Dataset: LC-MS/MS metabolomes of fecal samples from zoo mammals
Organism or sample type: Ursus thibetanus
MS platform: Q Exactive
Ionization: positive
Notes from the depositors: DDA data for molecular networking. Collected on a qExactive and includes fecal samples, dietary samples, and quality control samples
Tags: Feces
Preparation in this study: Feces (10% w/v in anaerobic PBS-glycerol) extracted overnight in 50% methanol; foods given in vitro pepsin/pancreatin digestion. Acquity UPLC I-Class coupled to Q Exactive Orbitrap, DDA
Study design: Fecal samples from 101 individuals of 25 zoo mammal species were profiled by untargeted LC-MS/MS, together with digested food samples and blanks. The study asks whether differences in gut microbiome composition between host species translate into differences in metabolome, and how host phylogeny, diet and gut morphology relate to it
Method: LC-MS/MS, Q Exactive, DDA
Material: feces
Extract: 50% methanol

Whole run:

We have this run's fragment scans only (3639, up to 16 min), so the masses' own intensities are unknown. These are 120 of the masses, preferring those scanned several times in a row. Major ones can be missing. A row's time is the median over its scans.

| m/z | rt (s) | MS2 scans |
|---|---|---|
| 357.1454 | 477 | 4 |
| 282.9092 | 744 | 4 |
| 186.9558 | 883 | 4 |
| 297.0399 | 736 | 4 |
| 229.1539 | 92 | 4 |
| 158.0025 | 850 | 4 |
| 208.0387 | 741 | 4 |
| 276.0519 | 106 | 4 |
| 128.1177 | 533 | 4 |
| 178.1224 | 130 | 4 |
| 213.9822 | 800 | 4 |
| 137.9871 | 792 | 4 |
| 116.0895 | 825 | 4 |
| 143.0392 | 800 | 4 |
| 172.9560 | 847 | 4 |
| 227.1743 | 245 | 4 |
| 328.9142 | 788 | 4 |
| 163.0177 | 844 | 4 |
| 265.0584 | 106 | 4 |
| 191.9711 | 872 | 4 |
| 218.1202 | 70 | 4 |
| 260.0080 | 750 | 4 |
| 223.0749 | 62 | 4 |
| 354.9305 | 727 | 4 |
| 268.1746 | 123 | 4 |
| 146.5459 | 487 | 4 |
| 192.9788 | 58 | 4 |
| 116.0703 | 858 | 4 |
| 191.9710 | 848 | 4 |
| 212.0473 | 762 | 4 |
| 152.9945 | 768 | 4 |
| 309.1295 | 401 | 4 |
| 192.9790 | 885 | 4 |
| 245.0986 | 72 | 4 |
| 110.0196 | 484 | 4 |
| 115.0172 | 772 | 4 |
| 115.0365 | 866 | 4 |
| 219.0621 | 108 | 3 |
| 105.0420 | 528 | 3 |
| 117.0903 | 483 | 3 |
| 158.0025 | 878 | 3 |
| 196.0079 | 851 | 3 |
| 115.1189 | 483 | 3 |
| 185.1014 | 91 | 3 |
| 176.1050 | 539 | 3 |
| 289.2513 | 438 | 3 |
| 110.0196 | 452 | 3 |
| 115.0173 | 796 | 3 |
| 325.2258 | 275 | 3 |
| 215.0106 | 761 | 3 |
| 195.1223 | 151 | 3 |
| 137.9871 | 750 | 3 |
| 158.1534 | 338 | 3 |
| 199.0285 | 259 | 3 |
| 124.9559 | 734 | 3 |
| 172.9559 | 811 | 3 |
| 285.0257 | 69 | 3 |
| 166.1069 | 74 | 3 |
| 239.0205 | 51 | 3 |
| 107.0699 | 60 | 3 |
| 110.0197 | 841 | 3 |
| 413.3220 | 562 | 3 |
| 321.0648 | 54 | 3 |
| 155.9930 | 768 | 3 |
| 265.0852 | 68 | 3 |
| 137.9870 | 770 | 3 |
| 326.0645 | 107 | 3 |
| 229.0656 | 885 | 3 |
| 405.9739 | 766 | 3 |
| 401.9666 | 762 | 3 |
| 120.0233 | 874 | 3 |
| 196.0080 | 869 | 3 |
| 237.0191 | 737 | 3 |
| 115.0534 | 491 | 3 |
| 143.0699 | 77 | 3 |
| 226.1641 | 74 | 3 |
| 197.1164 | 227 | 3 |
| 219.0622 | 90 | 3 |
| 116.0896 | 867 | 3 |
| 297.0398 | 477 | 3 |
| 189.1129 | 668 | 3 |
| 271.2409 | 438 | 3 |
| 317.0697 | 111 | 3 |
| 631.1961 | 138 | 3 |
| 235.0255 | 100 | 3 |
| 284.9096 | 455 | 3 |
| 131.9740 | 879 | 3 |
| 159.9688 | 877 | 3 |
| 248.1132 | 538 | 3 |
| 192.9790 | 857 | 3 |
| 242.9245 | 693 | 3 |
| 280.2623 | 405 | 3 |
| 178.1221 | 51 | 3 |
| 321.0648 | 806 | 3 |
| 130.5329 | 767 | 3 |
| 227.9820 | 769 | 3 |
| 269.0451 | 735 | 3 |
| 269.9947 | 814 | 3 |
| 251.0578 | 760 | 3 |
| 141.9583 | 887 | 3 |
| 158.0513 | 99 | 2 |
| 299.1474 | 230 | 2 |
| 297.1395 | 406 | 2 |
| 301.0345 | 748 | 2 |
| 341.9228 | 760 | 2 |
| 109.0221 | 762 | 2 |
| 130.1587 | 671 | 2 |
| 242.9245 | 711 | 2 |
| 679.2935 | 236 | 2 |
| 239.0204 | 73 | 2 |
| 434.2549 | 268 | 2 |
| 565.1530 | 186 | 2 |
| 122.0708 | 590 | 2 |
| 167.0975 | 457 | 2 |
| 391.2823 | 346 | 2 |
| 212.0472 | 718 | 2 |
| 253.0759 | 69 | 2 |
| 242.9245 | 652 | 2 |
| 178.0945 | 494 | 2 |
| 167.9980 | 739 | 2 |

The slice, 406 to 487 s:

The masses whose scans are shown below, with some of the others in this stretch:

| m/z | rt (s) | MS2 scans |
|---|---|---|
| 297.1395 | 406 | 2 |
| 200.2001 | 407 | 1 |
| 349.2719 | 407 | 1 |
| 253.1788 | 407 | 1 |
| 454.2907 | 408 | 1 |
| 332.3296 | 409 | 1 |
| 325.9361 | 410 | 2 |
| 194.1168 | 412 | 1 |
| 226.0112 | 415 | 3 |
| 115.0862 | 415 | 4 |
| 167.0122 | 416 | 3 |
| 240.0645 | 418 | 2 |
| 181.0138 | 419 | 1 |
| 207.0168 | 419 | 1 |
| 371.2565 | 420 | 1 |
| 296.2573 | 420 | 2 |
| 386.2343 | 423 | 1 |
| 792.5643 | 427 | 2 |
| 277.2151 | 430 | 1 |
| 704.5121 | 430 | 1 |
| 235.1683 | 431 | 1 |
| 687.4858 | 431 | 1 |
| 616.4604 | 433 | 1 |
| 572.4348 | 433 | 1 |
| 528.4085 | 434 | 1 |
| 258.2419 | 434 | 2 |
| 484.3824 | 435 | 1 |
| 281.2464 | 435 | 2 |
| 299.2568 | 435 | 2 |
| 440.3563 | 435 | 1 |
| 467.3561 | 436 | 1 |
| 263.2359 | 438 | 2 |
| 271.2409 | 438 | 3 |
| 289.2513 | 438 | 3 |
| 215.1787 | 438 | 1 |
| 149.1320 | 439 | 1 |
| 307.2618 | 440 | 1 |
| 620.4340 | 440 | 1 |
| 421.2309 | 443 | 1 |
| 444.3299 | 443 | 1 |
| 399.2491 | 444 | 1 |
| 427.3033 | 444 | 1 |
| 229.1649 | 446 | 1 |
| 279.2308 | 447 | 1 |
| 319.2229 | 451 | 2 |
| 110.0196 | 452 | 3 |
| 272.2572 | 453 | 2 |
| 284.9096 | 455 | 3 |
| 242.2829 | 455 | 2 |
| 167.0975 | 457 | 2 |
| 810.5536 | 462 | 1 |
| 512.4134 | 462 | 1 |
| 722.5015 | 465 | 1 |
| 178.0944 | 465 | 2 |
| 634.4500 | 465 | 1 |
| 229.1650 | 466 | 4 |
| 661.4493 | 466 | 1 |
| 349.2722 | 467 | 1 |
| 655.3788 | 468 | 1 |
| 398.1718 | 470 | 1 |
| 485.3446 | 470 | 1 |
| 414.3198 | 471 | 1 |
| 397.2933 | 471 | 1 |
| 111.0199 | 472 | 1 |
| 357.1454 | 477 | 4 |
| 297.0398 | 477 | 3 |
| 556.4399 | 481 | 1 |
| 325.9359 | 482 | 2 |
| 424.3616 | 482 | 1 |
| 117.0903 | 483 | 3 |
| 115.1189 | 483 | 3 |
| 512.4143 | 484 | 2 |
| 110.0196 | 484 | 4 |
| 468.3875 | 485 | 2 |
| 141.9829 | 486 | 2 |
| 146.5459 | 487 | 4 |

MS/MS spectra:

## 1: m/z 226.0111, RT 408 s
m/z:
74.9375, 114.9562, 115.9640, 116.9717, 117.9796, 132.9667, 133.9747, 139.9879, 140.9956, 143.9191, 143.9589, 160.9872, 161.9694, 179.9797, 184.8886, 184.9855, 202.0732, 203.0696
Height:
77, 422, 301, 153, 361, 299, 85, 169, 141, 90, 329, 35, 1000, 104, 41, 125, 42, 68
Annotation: Reads as inorganic or metal-containing ion.

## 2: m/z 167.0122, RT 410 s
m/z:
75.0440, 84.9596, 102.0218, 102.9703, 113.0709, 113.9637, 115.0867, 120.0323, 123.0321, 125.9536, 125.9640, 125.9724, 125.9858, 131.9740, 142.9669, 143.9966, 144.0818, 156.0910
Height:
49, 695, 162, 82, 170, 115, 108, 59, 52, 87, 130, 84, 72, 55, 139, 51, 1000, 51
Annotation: Reads as calcium adduct ion (CaC5H7N2O2+).

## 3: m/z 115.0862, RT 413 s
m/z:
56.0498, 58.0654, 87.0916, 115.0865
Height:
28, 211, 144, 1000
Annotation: Ion C5H11N2O+, likely [M+H]+ of C5H10N2O; structure open.
Annotated peaks: 56.0498 C3H6N+ (loss of C2H5NO) | 58.0654 C3H8N+ (loss of C2H3NO) | 87.0916 C4H11N2+ (loss of CO) | 115.0865 precursor
Ranked candidates for C5H10N2O [M+H]+: 1,3-Dimethyl-2-imidazolidinone, CN1CCN(C)C1=O, p=34% | 1-methylpiperazin-2-one, CN1CCNCC1=O, p=7% | none of these, p=59%

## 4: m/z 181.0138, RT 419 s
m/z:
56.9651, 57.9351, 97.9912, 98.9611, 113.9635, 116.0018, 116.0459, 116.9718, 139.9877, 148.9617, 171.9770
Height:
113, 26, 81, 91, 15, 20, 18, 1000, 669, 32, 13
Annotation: Reads as inorganic or metal-containing ion.

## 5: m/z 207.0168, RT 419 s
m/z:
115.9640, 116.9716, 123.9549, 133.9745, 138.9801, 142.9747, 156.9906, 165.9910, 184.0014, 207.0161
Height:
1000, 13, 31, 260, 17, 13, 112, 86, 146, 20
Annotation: Reads as inorganic or metal-containing ion.

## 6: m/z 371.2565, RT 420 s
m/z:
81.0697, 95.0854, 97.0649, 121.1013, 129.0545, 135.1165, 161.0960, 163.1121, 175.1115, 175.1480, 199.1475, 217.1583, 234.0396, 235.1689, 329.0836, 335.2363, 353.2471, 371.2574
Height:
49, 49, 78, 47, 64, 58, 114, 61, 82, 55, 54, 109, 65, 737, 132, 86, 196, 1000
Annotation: [M+H]+ of C24H34O3; best candidate, uncertain: 3-oxochola-4,6-dien-24-oate, CC(CCC(=O)O)C1CCC2C3C=CC4=CC(=O)CCC4(C)C3CCC12C. Likely class: Steroids and steroid derivatives.
Annotated peaks: 81.0697 C6H9+ | 95.0854 C7H11+ | 97.0649 C6H9O+ | 121.1013 C9H13+ | 129.0545 C6H9O3+ | 135.1165 C10H15+ | 161.0960 C11H13O+ | 163.1121 C11H15O+ | 175.1115 C12H15O+ | 175.1480 C13H19+ | 199.1475 C15H19+ | 217.1583 C15H21O+ | 235.1689 C15H23O2+ | 335.2363 C24H31O+ (loss of 2 H2O) | 353.2471 C24H33O2+ (loss of H2O) | 371.2574 precursor
Ranked candidates for C24H34O3 [M+H]+: 3-oxochola-4,6-dien-24-oate, CC(CCC(=O)O)C1CCC2C3C=CC4=CC(=O)CCC4(C)C3CCC12C, p=63% | CC(CCC(=O)O)C1CCC2C3C=CC4=CCCC(=O)C4(C)C3CCC12C, p=8% | CC(CC(=O)O)C1CCC2C3C=CC4=CC(=O)CC(C)C4(C)C3CCC12C, p=5% | none of these, p=24%

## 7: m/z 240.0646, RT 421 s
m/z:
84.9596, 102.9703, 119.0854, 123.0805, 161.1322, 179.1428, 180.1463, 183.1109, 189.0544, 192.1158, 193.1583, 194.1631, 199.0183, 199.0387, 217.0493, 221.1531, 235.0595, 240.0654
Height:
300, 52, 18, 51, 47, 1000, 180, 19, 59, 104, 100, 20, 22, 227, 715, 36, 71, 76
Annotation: Reads as calcium adduct ion (CaC8H14N3O3+). A better scan would help confirm this.

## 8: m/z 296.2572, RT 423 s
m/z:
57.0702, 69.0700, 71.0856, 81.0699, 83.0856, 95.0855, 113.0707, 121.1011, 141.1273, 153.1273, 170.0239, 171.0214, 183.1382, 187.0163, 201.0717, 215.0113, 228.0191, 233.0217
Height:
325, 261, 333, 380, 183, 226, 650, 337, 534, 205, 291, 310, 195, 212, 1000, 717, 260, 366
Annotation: Composition C18H34NO2+; not identified further. A better scan would help confirm this. Much of the strong signal is not assigned to this ion.

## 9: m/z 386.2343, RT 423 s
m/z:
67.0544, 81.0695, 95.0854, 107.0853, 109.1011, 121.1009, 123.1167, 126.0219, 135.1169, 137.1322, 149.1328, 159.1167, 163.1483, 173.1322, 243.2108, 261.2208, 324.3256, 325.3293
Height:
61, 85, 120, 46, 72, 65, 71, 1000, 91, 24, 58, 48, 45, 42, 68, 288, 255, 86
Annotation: Tentatively the lipid FA 18:3 amide of taurine (C20H35NO4S, [M+H]+).
Annotated peaks: 67.0544 C5H7+ | 81.0695 C6H9+ | 95.0854 C7H11+ | 107.0853 C8H11+ | 109.1011 C8H13+ | 121.1009 C9H13+ | 123.1167 C9H15+ | 126.0219 C2H8NO3S+ | 135.1169 C10H15+ | 149.1328 C11H17+ | 159.1167 C12H15+ | 163.1483 C12H19+ | 173.1322 C13H17+ | 243.2108 C18H27+ | 261.2208 C18H29O+

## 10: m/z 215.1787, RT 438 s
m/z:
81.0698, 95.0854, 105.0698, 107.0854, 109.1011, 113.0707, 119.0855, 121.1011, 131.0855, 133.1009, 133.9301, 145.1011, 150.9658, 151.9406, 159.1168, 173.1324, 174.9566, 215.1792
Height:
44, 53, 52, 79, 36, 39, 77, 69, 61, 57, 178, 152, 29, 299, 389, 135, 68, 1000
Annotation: Composition C16H23+; not identified further.
Annotated peaks: 81.0698 C6H9+ | 95.0854 C7H11+ | 105.0698 C8H9+ | 107.0854 C8H11+ | 109.1011 C8H13+ | 119.0855 C9H11+ (loss of C7H12) | 121.1011 C9H13+ (loss of C7H10) | 131.0855 C10H11+ (loss of C6H12) | 133.1009 C10H13+ (loss of C6H10) | 145.1011 C11H13+ (loss of C5H10) | 159.1168 C12H15+ (loss of C4H8) | 173.1324 C13H17+ (loss of C3H6) | 215.1792 precursor

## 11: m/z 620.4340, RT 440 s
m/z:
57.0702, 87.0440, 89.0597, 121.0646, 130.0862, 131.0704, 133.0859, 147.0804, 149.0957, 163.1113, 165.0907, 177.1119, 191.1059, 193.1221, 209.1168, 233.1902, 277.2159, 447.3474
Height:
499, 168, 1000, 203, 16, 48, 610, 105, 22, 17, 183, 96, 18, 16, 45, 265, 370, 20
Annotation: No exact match. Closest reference: Nonoxynol-9, CCCCCCCCCc1ccc(OCCOCCOCCOCCOCCOCCOCCOCCOCCO)cc1 ([M+NH4]+ 634.4525), shifted by -14.0157 (-CH2). Ion C32H62NO10+, neutral C32H58O10. Suggests one CH2 fewer (demethylated form or lower homolog). The link is tentative.
Annotated peaks: 57.0702 C4H9+ | 87.0440 C4H7O2+ | 89.0597 C4H9O2+ | 121.0646 C8H9O+ | 131.0704 C6H11O3+ | 133.0859 C6H13O3+ | 147.0804 C10H11O+ | 149.0957 C10H13O+ | 163.1113 C11H15O+ | 165.0907 C10H13O2+ | 177.1119 C8H17O4+ | 191.1059 C12H15O2+ | 193.1221 C12H17O2+ | 209.1168 C12H17O3+ | 233.1902 C16H25O+ | 277.2159 C18H29O2+

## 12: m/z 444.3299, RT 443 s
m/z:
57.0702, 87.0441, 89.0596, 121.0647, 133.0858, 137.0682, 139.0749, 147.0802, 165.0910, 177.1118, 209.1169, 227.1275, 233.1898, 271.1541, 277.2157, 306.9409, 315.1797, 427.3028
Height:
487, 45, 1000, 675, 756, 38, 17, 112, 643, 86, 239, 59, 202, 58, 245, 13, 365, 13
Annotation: Composition C24H46NO6+; not identified further. Likely class: Benzene and substituted derivatives.
Annotated peaks: 57.0702 C4H9+ | 87.0441 C4H7O2+ | 121.0647 C8H9O+ | 147.0802 C10H11O+ | 165.0910 C10H13O2+ | 209.1169 C12H17O3+ | 227.1275 C12H19O4+ | 233.1898 C16H25O+ | 271.1541 C14H23O5+ | 315.1797 C16H27O6+

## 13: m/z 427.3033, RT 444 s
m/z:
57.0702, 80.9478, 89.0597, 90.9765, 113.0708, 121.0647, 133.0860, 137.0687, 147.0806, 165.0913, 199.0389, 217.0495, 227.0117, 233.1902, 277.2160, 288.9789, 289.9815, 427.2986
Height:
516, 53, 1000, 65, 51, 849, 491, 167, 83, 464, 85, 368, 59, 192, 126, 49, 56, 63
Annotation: [M+H]+ of C24H42O6; best candidate, uncertain: CC(C)(C)CC(C)(C)c1ccc(OCCOCCOCCOCCOCCO)cc1.
Annotated peaks: 57.0702 C4H9+ | 121.0647 C8H9O+ | 147.0806 C10H11O+ | 165.0913 C10H13O2+ | 233.1902 C16H25O+ | 277.2160 C18H29O2+
Ranked candidates for C24H42O6 [M+H]+: CC(C)(C)CC(C)(C)c1ccc(OCCOCCOCCOCCOCCO)cc1, p=66% | none of these, p=34%

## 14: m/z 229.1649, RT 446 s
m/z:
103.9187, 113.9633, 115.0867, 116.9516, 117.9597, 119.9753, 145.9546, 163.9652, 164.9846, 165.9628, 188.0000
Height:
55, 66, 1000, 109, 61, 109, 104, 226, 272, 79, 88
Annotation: Composition C10H21N4O2+; not identified further.
Annotated peaks: 115.0867 C5H11N2O+

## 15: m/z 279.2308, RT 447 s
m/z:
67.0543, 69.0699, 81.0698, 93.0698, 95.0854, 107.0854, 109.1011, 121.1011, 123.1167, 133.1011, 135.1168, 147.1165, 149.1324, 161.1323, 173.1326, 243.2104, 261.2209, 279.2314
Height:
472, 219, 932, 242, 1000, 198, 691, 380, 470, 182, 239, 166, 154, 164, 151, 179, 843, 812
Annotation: Composition C18H31O2+; not identified further. Likely class: Fatty Acyls.
Annotated peaks: 67.0543 C5H7+ | 69.0699 C5H9+ | 81.0698 C6H9+ | 93.0698 C7H9+ | 95.0854 C7H11+ | 107.0854 C8H11+ | 109.1011 C8H13+ | 121.1011 C9H13+ | 123.1167 C9H15+ | 133.1011 C10H13+ | 135.1168 C10H15+ | 147.1165 C11H15+ | 149.1324 C11H17+ | 161.1323 C12H17+ | 243.2104 C18H27+ (loss of 2 H2O) | 261.2209 C18H29O+ (loss of H2O) | 279.2314 precursor

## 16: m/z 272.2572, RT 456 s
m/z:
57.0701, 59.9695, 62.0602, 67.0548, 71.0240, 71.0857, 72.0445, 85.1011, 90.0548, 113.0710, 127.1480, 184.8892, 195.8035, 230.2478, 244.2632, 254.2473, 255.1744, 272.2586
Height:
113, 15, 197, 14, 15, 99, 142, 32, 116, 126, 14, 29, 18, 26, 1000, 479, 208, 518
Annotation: Ion C16H34NO2+, likely [M+H]+ of C16H33NO2; structure open.
Annotated peaks: 57.0701 C4H9+ | 62.0602 C2H8NO+ | 71.0857 C5H11+ | 72.0445 C3H6NO+ | 90.0548 C3H8NO2+ | 244.2632 C15H34NO+ (loss of CO) | 254.2473 C16H32NO+ (loss of H2O) | 272.2586 precursor

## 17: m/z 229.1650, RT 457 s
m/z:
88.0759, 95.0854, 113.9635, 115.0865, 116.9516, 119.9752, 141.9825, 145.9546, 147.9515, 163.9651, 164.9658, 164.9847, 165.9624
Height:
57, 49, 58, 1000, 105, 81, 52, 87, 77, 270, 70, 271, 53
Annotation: Composition C10H21N4O2+; not identified further.
Annotated peaks: 88.0759 C4H10NO+ | 95.0854 C7H11+ | 115.0865 C5H11N2O+

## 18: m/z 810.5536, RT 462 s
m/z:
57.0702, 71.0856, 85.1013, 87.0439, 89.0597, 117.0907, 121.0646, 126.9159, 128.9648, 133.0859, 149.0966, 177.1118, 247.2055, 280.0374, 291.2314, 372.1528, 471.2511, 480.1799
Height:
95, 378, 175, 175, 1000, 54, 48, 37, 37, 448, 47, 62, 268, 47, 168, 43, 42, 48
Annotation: Ion C41H80NO14+, likely [M+NH4]+ of C41H76O14; structure open.
Annotated peaks: 57.0702 C4H9+ | 71.0856 C5H11+ | 85.1013 C6H13+ | 87.0439 C4H7O2+ | 89.0597 C4H9O2+ | 117.0907 C6H13O2+ | 121.0646 C8H9O+ | 133.0859 C6H13O3+ | 149.0966 C10H13O+ | 177.1118 C8H17O4+ | 247.2055 C17H27O+ | 291.2314 C19H31O2+
Ranked candidates for C41H76O14 [M+NH4]+: CCCCCCCCCc1ccc(OCCOCCOCCOCCOCCOCCOCCOCCOCCOCCOCCOCCOCCO)cc1, p=46% | CCCCCCC(C)(C)c1ccc(OCCOCCOCCOCCOCCOCCOCCOCCOCCOCCOCCOCCOCCO)cc1, p=7% | CCC(C)CCC(CC)c1ccc(OCCOCCOCCOCCOCCOCCOCCOCCOCCOCCOCCOCCOCCO)cc1, p=5% | CCCCCC(C)(CC)c1ccc(OCCOCCOCCOCCOCCOCCOCCOCCOCCOCCOCCOCCOCCO)cc1, p=4% | none of these, p=38%

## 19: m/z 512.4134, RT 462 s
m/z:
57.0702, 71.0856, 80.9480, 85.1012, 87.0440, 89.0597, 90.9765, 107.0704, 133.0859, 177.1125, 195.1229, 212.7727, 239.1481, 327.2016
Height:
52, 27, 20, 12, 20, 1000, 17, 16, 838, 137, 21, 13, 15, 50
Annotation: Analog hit: Polidocanol | CCCCCCCCCCCCOCCOCCOCCOCCOCCOCCOCCOCCOCCO | [M+NH4]+ | delta -88.0524 | -C4H8O2. So [M+NH4]+ of C26H54O8. The link is tentative.
Annotated peaks: 57.0702 C4H9+ | 71.0856 C5H11+ | 85.1012 C6H13+ | 87.0440 C4H7O2+ | 89.0597 C4H9O2+ | 107.0704 C4H11O3+ | 133.0859 C6H13O3+ | 177.1125 C8H17O4+ | 195.1229 C8H19O5+ | 239.1481 C10H23O6+ | 327.2016 C14H31O8+

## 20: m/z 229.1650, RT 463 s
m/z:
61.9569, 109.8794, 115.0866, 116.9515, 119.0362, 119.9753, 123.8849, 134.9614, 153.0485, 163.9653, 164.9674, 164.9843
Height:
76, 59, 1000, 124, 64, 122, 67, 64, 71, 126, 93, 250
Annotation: Composition C10H21N4O2+; not identified further.
Annotated peaks: 115.0866 C5H11N2O+

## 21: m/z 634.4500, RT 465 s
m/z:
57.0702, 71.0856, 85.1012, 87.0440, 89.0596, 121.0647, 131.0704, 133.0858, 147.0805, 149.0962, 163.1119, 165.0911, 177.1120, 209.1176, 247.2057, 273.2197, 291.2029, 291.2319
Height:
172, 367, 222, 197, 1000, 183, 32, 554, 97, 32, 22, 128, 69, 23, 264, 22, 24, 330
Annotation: C33H60O10, seen as [M+NH4]+. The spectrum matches Nonoxynol-9, CCCCCCCCCc1ccc(OCCOCCOCCOCCOCCOCCOCCOCCOCCO)cc1 (MSI level 2).
Annotated peaks: 57.0702 C4H9+ | 71.0856 C5H11+ | 85.1012 C6H13+ | 87.0440 C4H7O2+ | 89.0596 C4H9O2+ | 121.0647 C8H9O+ | 131.0704 C6H11O3+ | 133.0858 C6H13O3+ | 147.0805 C10H11O+ | 149.0962 C10H13O+ | 163.1119 C11H15O+ | 165.0911 C10H13O2+ | 177.1120 C8H17O4+ | 209.1176 C12H17O3+ | 247.2057 C17H27O+ | 291.2319 C19H31O2+

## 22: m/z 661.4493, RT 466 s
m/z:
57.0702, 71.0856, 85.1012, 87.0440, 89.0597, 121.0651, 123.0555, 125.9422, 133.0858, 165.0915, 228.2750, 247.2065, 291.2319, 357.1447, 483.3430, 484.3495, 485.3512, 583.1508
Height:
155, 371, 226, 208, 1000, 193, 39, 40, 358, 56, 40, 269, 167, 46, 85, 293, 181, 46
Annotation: [M+H]+ of C35H64O11; a weak lead is CCCCCCCCCc1ccc(OCCOCCOCCOCCOCCOCCOCCOCCOCCOCCO)cc1 or something close to it. Likely class: Phenol ethers.
Annotated peaks: 57.0702 C4H9+ | 71.0856 C5H11+ | 85.1012 C6H13+ | 87.0440 C4H7O2+ | 89.0597 C4H9O2+ | 121.0651 C8H9O+ | 133.0858 C6H13O3+ | 165.0915 C10H13O2+ | 291.2319 C19H31O2+
Ranked candidates for C35H64O11 [M+H]+: CCCCCCCCCc1ccc(OCCOCCOCCOCCOCCOCCOCCOCCOCCOCCO)cc1, p=33% | CC(C)CC(C)CC(C)c1ccc(OCCOCCOCCOCCOCCOCCOCCOCCOCCOCCO)cc1, p=8% | CC(C)C(C)CC(C)(C)c1ccc(OCCOCCOCCOCCOCCOCCOCCOCCOCCOCCO)cc1, p=6% | CCCCCCC(C)(C)c1ccc(OCCOCCOCCOCCOCCOCCOCCOCCOCCOCCO)cc1, p=4% | CCCCCCCCCc1ccccc1OCCOCCOCCOCCOCCOCCOCCOCCOCCOCCO, p=3% | none of these, p=46%

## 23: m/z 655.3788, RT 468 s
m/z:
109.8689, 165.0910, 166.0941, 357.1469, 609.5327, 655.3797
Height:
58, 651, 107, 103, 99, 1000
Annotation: Appears at about the same time as scan 21, and the two masses fit one molecule, C33H60O10, as [M+NH4]+ there and [M+K]+ here. [M+K]+ of C33H60O10; best candidate, uncertain: Nonoxynol-9, CCCCCCCCCc1ccc(OCCOCCOCCOCCOCCOCCOCCOCCOCCO)cc1. This ion alone may not settle the call.
Annotated peaks: 165.0910 C10H13O2+ | 357.1469 C19H26KO4+ | 655.3797 precursor

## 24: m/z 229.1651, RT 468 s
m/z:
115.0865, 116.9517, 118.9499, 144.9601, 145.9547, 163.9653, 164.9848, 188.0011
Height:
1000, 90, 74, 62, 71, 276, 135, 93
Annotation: Composition C10H21N4O2+; not identified further.
Annotated peaks: 115.0865 C5H11N2O+

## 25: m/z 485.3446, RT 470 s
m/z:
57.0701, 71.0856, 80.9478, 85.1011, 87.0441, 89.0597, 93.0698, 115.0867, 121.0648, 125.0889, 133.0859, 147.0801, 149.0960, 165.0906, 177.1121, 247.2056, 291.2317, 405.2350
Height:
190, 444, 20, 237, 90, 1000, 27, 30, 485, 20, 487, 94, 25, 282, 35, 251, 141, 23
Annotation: [M+H]+ of C27H48O7; a weak lead is CCCCCCCCCc1ccc(OCCOCCOCCOCCOCCOCCO)cc1 or something close to it. Likely class: Phenol ethers.
Annotated peaks: 57.0701 C4H9+ | 71.0856 C5H11+ | 85.1011 C6H13+ | 87.0441 C4H7O2+ | 121.0648 C8H9O+ | 147.0801 C10H11O+ | 165.0906 C10H13O2+ | 247.2056 C17H27O+ | 291.2317 C19H31O2+
Ranked candidates for C27H48O7 [M+H]+: CCCCCCCCCc1ccc(OCCOCCOCCOCCOCCOCCO)cc1, p=32% | CCCCCCC(C)(C)c1ccc(OCCOCCOCCOCCOCCOCCO)cc1, p=12% | CCC(C)CCC(CC)c1ccc(OCCOCCOCCOCCOCCOCCO)cc1, p=4% | none of these, p=52%

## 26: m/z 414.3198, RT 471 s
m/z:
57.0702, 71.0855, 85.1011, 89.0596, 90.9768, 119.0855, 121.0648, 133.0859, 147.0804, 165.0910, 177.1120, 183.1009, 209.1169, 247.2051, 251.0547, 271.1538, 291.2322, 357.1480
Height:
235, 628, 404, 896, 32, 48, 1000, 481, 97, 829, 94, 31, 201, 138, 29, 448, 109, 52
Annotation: [M+NH4]+ of C23H40O5; a weak lead is nonoxynol 4, CCCCCCCCCc1ccc(OCCOCCOCCOCCO)cc1 or something close to it.
Annotated peaks: 57.0702 C4H9+ | 71.0855 C5H11+ | 85.1011 C6H13+ | 119.0855 C9H11+ | 121.0648 C8H9O+ | 147.0804 C10H11O+ | 165.0910 C10H13O2+ | 209.1169 C12H17O3+ | 271.1538 C14H23O5+

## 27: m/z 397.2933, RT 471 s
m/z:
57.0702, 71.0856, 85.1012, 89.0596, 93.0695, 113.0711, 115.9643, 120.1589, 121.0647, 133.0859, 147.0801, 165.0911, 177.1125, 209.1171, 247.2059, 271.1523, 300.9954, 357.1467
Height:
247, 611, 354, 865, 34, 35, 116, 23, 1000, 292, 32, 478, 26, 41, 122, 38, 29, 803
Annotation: Elutes with scan 26, and the two masses fit one molecule, C23H40O5, as [M+NH4]+ there and [M+H]+ here. So this ion is probably C23H41O5+.
Annotated peaks: 57.0702 C4H9+ | 71.0856 C5H11+ | 85.1012 C6H13+ | 121.0647 C8H9O+ | 165.0911 C10H13O2+ | 209.1171 C12H17O3+ | 247.2059 C17H27O+
Ranked candidates for C23H40O5 [M+H]+: CCCCCCC(C)(C)c1ccc(OCCOCCOCCOCCO)cc1, p=17% | nonoxynol 4, CCCCCCCCCc1ccc(OCCOCCOCCOCCO)cc1, p=15% | none of these, p=68%

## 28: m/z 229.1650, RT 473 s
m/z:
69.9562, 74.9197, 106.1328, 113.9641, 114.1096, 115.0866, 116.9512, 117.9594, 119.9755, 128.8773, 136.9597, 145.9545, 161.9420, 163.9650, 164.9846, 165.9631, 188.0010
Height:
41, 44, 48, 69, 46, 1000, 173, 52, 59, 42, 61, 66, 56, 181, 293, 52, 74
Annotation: Composition C10H21N4O2+; not identified further.
Annotated peaks: 115.0866 C5H11N2O+

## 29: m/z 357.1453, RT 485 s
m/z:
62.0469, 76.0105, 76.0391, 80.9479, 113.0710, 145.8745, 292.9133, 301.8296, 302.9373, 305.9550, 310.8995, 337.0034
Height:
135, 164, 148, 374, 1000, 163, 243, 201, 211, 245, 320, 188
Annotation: By mass alone: 113.0710 C5H9N2O+, 76.0391 C2H6NO2+. Formula: undetermined. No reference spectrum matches.

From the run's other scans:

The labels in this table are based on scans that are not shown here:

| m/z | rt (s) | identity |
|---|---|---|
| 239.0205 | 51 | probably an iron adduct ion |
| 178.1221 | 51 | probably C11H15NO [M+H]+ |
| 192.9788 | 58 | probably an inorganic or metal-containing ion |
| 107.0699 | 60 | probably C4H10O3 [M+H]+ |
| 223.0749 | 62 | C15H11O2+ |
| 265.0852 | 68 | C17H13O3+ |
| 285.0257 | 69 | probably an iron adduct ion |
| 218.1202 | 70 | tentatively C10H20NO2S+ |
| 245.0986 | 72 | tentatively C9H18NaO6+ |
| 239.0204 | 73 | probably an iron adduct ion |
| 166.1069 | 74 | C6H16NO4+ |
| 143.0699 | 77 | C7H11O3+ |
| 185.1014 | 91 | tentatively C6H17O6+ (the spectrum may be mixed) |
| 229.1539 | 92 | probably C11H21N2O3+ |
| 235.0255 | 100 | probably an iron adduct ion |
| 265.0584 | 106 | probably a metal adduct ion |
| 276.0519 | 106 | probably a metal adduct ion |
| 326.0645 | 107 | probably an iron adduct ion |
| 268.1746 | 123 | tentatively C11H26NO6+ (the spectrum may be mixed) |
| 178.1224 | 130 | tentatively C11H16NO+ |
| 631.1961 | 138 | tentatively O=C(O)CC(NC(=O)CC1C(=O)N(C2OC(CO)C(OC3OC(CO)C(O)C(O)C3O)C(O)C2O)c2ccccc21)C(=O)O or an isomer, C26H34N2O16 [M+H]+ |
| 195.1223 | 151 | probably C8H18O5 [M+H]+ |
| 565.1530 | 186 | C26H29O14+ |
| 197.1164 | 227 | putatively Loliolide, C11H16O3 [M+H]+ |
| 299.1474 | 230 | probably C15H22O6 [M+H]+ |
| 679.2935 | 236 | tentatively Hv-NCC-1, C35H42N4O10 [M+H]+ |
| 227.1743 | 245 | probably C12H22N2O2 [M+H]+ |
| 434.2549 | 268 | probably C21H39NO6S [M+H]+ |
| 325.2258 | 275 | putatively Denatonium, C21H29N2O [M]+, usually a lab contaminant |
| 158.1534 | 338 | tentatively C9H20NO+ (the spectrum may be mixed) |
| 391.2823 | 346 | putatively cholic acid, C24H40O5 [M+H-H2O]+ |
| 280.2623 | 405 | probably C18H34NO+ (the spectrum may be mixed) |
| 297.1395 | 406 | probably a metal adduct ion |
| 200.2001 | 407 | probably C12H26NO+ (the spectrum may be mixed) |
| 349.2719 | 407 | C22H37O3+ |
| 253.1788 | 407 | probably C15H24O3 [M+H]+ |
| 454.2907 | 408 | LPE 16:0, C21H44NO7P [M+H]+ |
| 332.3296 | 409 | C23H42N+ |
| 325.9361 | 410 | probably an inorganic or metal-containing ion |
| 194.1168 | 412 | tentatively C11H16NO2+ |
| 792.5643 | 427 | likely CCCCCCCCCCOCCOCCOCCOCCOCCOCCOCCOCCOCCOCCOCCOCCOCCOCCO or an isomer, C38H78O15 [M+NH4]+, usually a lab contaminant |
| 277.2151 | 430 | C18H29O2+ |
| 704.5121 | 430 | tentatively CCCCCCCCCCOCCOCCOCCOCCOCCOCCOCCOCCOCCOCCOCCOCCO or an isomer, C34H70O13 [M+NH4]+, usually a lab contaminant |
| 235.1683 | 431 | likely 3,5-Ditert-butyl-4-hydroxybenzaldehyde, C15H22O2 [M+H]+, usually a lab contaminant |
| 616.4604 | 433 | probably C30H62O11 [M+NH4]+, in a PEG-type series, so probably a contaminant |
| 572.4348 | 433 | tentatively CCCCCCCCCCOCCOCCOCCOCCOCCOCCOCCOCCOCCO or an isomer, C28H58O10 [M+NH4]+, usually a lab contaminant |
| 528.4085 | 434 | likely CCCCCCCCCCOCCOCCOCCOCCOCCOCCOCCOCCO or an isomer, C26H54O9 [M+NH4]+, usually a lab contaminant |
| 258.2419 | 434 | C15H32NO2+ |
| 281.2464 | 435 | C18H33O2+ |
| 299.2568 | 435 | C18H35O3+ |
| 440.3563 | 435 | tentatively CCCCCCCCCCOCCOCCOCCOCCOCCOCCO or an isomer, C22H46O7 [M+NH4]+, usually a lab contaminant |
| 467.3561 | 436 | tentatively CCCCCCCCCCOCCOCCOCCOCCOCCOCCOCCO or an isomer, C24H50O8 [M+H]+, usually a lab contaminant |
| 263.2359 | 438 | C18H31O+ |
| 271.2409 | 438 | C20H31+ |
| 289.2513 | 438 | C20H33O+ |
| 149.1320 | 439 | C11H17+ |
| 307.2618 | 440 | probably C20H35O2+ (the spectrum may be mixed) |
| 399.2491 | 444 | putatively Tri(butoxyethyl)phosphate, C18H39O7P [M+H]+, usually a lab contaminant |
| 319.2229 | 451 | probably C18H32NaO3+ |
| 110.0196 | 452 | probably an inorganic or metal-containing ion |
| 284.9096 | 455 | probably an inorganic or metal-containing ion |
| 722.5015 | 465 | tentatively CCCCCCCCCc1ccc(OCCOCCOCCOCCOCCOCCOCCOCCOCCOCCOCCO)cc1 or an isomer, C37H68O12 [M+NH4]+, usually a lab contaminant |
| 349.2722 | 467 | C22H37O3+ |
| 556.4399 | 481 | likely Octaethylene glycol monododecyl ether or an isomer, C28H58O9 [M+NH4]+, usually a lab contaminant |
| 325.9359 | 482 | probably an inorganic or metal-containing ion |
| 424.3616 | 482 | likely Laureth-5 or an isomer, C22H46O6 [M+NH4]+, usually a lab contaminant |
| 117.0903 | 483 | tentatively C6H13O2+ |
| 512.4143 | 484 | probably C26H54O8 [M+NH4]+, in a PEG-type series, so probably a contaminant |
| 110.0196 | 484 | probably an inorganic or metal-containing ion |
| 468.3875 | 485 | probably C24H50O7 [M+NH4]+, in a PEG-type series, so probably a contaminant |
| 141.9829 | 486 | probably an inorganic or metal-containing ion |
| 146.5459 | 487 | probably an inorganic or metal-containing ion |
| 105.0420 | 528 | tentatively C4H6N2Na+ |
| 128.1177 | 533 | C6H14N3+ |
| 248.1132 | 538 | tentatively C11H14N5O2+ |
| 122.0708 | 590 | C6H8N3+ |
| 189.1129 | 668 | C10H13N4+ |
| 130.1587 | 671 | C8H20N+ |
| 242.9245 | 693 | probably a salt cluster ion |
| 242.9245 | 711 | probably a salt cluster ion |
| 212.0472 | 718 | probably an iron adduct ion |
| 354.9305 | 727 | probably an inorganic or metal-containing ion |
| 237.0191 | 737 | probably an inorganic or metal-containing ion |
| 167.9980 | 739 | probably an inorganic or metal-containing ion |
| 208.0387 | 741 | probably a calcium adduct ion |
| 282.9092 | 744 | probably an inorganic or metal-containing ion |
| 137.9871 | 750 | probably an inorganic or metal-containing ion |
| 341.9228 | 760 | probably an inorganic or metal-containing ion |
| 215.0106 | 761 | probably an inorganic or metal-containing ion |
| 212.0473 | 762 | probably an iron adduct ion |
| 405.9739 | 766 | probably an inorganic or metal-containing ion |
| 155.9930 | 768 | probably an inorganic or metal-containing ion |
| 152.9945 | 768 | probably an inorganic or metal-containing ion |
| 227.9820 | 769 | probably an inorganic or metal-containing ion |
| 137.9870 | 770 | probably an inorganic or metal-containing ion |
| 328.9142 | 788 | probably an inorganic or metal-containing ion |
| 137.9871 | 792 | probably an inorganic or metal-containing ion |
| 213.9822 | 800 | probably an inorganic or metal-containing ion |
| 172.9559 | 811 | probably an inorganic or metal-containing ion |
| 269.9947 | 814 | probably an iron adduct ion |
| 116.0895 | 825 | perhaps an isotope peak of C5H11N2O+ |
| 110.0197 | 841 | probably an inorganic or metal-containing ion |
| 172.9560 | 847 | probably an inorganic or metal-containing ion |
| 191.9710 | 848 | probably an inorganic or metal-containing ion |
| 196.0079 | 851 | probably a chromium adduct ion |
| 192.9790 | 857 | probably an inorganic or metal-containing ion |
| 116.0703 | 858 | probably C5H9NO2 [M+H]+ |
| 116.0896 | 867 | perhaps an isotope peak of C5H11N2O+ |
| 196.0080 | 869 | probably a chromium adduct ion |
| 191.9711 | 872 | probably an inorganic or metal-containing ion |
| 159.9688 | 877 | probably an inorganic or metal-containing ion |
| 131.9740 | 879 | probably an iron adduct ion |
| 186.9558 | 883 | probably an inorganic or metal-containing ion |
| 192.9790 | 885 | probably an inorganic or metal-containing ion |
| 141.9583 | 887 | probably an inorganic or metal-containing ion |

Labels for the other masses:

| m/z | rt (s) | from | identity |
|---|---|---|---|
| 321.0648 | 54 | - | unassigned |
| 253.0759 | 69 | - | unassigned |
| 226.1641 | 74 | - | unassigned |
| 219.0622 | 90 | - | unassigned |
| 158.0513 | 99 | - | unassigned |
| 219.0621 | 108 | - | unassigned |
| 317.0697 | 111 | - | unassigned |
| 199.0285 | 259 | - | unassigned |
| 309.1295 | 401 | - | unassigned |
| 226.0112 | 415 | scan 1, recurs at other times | probably an inorganic or metal-containing ion (perhaps background, or a peak's tail) |
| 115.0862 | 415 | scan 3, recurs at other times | probably C5H10N2O [M+H]+ (perhaps background, or a peak's tail) |
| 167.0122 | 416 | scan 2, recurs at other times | probably a calcium adduct ion (perhaps background, or a peak's tail) |
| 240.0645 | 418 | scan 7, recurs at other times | probably a calcium adduct ion (perhaps background, or a peak's tail) |
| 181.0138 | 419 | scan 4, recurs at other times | probably an inorganic or metal-containing ion (perhaps background, or a peak's tail) |
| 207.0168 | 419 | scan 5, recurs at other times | probably an inorganic or metal-containing ion (perhaps background, or a peak's tail) |
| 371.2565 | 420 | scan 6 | tentatively 3-oxochola-4,6-dien-24-oate, C24H34O3 [M+H]+ |
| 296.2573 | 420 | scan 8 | probably C18H34NO2+ (the spectrum may be mixed) |
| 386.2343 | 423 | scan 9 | tentatively FA 18:3 amide of taurine, C20H35NO4S [M+H]+ |
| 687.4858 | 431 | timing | probably [M+H]+ of the molecule that gives 704.5121 (C34H70O13), usually a lab contaminant |
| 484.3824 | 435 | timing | probably [M+NH4]+ of the molecule that gives 467.3561 (tentatively CCCCCCCCCCOCCOCCOCCOCCOCCOCCOCCO or an isomer), usually a lab contaminant |
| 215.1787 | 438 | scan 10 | C16H23+ |
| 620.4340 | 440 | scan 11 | probably C32H58O10 [M+NH4]+, in a PEG-type series, so probably a contaminant |
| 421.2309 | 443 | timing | probably [M+Na]+ of the molecule that gives 399.2491 (putatively Tri(butoxyethyl)phosphate), usually a lab contaminant |
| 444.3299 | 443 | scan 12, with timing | probably [M+NH4]+ of the molecule that gives 427.3033 (tentatively CC(C)(C)CC(C)(C)c1ccc(OCCOCCOCCOCCOCCO)cc1), usually a lab contaminant |
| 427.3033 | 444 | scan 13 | tentatively CC(C)(C)CC(C)(C)c1ccc(OCCOCCOCCOCCOCCO)cc1, C24H42O6 [M+H]+, usually a lab contaminant |
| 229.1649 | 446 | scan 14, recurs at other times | C10H21N4O2+ (perhaps background, or a peak's tail) |
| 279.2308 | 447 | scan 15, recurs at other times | C18H31O2+ (perhaps background, or a peak's tail) |
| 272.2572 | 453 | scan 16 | probably C16H33NO2 [M+H]+ |
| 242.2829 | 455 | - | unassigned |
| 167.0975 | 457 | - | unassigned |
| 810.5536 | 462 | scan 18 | probably C41H76O14 [M+NH4]+, in a PEG-type series, so probably a contaminant |
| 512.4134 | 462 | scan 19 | probably C26H54O8 [M+NH4]+, in a PEG-type series, so probably a contaminant |
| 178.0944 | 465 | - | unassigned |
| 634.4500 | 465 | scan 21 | putatively Nonoxynol-9, C33H60O10 [M+NH4]+, usually a lab contaminant |
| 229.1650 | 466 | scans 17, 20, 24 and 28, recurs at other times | C10H21N4O2+ (perhaps background, or a peak's tail) |
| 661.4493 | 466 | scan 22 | tentatively CCCCCCCCCc1ccc(OCCOCCOCCOCCOCCOCCOCCOCCOCCOCCO)cc1 or an isomer, C35H64O11 [M+H]+, usually a lab contaminant |
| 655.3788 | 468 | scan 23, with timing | probably [M+K]+ of the molecule that gives 634.4500 (putatively Nonoxynol-9), usually a lab contaminant |
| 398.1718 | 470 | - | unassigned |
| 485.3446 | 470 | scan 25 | tentatively CCCCCCCCCc1ccc(OCCOCCOCCOCCOCCOCCO)cc1 or an isomer, C27H48O7 [M+H]+, usually a lab contaminant |
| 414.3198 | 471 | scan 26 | tentatively nonoxynol 4 or an isomer, C23H40O5 [M+NH4]+, usually a lab contaminant |
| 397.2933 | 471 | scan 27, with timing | probably [M+H]+ of the molecule that gives 414.3198 (tentatively nonoxynol 4 or an isomer), usually a lab contaminant |
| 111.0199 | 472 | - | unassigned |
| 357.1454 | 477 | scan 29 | unassigned |
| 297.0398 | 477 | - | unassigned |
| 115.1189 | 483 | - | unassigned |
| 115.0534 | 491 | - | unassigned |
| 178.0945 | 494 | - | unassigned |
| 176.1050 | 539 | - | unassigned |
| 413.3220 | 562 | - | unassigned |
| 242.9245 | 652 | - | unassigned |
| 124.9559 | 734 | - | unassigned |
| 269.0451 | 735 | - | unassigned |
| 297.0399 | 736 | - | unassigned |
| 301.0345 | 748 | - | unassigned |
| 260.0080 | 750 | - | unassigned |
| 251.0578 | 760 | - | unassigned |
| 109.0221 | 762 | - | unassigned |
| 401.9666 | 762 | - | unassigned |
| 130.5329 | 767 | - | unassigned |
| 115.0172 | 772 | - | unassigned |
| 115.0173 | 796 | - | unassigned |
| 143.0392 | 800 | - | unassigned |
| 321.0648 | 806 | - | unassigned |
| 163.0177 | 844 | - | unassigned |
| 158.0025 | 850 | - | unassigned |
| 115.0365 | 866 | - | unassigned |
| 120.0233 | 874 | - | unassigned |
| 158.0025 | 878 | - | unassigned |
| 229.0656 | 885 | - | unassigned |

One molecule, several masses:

- At 430 s, 2 masses probably come from one molecule, tentatively CCCCCCCCCCOCCOCCOCCOCCOCCOCCOCCOCCOCCOCCOCCOCCO or an isomer (C34H70O13), usually a lab contaminant: 704.5121 [M+NH4]+ and 687.4858 [M+H]+.
- At 436 s, 2 masses probably come from one molecule, tentatively CCCCCCCCCCOCCOCCOCCOCCOCCOCCOCCO or an isomer (C24H50O8), usually a lab contaminant: 467.3561 [M+H]+ and 484.3824 [M+NH4]+.
- At 444 s, 2 masses probably come from one molecule, putatively Tri(butoxyethyl)phosphate (C18H39O7P), usually a lab contaminant: 399.2491 [M+H]+ and 421.2309 [M+Na]+.
- At 444 s, 2 masses probably come from one molecule, tentatively CC(C)(C)CC(C)(C)c1ccc(OCCOCCOCCOCCOCCO)cc1 (C24H42O6), usually a lab contaminant: 427.3033 [M+H]+ and 444.3299 [M+NH4]+.
- At 465 s, 2 masses probably come from one molecule, putatively Nonoxynol-9 (C33H60O10), usually a lab contaminant: 634.4500 [M+NH4]+ and 655.3788 [M+K]+.
- At 471 s, 2 masses probably come from one molecule, tentatively nonoxynol 4 or an isomer (C23H40O5), usually a lab contaminant: 414.3198 [M+NH4]+ and 397.2933 [M+H]+.